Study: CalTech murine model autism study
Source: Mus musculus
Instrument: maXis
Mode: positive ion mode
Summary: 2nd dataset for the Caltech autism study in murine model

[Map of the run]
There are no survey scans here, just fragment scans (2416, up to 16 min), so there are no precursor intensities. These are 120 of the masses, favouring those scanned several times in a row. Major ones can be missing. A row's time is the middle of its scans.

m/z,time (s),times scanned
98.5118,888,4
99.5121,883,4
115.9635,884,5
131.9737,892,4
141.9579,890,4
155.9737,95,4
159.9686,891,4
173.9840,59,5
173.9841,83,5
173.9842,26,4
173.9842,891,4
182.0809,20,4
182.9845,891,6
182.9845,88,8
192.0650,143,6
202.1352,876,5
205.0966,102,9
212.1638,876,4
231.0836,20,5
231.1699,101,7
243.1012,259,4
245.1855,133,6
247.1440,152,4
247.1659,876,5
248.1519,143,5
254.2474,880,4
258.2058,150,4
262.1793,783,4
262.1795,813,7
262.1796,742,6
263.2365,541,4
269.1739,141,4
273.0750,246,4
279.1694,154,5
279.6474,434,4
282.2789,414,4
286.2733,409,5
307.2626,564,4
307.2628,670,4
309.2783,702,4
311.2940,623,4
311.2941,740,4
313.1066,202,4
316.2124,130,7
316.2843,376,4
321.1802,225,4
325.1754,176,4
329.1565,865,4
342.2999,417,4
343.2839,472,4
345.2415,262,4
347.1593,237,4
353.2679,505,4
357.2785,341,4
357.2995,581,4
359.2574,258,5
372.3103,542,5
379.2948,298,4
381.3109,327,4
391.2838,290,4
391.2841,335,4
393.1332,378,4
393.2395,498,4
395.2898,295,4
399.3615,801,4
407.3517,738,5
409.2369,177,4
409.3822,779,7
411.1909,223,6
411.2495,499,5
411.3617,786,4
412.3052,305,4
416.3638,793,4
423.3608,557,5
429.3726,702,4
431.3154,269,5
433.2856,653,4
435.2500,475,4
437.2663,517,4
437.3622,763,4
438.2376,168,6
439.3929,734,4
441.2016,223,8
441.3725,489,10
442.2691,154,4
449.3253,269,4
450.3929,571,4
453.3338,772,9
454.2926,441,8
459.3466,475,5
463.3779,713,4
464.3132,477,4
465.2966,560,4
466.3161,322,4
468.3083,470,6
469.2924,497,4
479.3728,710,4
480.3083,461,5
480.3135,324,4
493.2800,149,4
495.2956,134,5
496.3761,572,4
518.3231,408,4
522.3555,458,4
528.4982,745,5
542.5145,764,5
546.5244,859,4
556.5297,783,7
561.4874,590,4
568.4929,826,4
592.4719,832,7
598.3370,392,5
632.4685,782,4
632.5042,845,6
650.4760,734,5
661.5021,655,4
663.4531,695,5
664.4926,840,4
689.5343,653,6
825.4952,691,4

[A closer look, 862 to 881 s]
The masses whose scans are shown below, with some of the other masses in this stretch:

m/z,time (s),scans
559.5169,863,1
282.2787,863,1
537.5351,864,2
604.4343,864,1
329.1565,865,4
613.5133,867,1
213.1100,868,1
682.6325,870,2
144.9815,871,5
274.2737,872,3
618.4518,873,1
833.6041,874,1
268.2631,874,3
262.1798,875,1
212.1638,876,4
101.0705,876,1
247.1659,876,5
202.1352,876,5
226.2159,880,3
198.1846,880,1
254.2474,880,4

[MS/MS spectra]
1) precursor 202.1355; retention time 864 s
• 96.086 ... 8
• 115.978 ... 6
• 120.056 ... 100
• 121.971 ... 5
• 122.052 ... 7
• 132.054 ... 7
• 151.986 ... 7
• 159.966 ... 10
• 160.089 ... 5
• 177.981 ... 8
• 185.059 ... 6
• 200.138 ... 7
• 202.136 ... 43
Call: Best ion formula, uncertain: C11H21ClN+. A better scan would help confirm this.
Annotated peaks: m/z 120.056 C5H11ClN+; m/z 160.089 C8H15ClN+; m/z 202.136 C11H21ClN+ precursor

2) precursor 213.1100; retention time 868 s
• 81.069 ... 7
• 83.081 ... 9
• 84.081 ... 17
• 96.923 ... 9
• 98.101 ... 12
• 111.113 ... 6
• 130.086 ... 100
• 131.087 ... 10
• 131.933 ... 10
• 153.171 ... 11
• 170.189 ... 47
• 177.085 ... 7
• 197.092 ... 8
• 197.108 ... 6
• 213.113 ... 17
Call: By mass alone: 81.069 C6H9+. No formula scored well. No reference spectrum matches.

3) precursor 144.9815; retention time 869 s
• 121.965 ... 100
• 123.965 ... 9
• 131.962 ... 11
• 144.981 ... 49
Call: Reads as inorganic or metal-containing ion.

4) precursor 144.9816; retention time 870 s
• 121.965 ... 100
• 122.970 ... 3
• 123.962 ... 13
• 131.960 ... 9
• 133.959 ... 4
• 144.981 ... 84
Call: Reads as inorganic or metal-containing ion.

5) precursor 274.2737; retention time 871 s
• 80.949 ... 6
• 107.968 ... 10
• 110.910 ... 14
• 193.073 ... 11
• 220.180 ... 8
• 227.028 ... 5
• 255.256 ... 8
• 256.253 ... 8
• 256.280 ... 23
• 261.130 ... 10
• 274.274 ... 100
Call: Best ion formula, uncertain: C16H36NO2+.

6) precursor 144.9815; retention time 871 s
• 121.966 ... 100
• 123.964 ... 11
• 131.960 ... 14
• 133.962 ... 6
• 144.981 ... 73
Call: Reads as inorganic or metal-containing ion.

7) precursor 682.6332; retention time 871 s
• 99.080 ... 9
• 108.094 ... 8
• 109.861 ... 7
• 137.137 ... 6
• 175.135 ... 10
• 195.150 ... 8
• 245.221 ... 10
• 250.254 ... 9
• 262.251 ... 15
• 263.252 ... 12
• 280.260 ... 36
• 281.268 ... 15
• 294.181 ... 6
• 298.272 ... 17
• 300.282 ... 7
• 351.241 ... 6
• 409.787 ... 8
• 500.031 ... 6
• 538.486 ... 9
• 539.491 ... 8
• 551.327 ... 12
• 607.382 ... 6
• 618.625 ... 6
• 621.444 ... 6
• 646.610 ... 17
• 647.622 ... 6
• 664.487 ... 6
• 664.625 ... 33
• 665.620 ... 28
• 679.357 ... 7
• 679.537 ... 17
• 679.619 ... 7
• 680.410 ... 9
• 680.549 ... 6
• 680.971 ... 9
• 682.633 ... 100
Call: Composition C42H84NO5+; not identified further.

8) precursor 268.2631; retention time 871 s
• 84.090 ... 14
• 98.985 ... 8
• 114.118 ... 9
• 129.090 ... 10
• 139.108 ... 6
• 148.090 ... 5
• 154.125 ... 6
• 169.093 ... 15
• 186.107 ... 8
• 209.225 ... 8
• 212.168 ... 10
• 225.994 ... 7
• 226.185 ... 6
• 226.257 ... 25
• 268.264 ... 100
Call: Best ion formula, uncertain: C17H34NO+. A better scan would help confirm this.

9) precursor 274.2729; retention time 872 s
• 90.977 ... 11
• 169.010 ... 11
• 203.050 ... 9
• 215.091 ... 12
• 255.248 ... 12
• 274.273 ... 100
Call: Best ion formula, uncertain: C16H36NO2+.

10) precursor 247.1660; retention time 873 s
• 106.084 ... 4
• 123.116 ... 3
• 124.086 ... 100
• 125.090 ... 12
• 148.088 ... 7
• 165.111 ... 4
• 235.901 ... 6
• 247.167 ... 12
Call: Best ion formula, uncertain: C12H19N6+. A better scan would help confirm this.
Annotated peaks: m/z 124.086 C6H10N3+; m/z 247.167 C12H19N6+ precursor

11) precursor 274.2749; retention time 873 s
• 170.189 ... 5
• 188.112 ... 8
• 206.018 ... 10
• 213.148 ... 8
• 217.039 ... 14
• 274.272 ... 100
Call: Best ion formula, uncertain: C16H36NO2+. A better scan would help confirm this.

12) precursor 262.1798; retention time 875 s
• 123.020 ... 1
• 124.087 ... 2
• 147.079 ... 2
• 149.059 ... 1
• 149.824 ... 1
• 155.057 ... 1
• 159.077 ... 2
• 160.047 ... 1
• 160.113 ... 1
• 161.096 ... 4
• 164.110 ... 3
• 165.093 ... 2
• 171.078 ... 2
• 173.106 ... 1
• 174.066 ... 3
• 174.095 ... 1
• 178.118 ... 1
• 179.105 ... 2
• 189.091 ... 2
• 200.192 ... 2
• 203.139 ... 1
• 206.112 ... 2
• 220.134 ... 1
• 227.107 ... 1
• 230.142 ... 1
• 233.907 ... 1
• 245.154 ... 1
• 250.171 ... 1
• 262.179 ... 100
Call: Composition C16H24NO2+; not identified further.

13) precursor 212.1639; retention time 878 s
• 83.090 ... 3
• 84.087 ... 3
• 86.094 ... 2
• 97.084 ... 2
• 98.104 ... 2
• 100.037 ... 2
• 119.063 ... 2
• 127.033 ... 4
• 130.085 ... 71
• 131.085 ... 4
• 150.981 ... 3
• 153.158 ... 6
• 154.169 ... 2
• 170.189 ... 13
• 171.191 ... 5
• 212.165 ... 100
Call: Composition C12H22NO2+; not identified further. A better scan would help confirm this.
Annotated peaks: m/z 130.085 C6H12NO2+; m/z 131.085 C10H11+; m/z 212.165 C12H22NO2+ precursor
Possible structures for C12H21NO2 [M+H]+ (probability): 1-cyclohexylpiperidine-2-carboxylic acid, O=C(O)C1CCCCN1C1CCCCC1, p=0.22; 1-(cyclohexylamino)cyclopentane-1-carboxylic acid, O=C(O)C1(NC2CCCCC2)CCCC1, p=0.18; cyclohexyl piperidine-2-carboxylate, O=C(OC1CCCCC1)C1CCCCN1, p=0.04; something else, p=0.56

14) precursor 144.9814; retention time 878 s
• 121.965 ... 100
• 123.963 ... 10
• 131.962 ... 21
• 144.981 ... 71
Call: Reads as inorganic or metal-containing ion.

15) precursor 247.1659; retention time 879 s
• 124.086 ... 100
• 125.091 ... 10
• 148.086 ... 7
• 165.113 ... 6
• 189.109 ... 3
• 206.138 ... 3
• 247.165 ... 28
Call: Best ion formula, uncertain: C12H19N6+.
Annotated peaks: m/z 124.086 C6H10N3+; m/z 148.086 C8H10N3+; m/z 165.113 C8H13N4+; m/z 247.165 C12H19N6+ precursor

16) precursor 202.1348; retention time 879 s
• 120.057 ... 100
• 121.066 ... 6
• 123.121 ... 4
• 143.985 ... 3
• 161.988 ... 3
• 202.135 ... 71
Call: Composition C11H21ClN+; not identified further. A better scan would help confirm this.
Annotated peaks: m/z 120.057 C5H11ClN+; m/z 202.135 C11H21ClN+ precursor

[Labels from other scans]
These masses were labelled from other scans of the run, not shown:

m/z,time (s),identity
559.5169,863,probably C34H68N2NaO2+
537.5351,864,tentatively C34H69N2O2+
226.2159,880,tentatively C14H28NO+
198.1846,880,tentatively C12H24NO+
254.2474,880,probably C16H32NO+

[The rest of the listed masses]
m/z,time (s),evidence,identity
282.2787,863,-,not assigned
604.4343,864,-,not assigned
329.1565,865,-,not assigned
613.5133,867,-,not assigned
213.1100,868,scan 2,not assigned
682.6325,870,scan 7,probably C42H84NO5+
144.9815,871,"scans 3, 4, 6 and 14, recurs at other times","probably an inorganic or metal-containing ion (perhaps background, or a peak's tail)"
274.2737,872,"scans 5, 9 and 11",tentatively C16H36NO2+
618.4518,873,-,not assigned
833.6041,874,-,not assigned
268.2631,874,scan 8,tentatively C17H34NO+
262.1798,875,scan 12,probably C16H24NO2+
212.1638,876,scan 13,probably C12H22NO2+
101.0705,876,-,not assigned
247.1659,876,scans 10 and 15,tentatively C12H19N6+
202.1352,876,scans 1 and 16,tentatively C11H21ClN+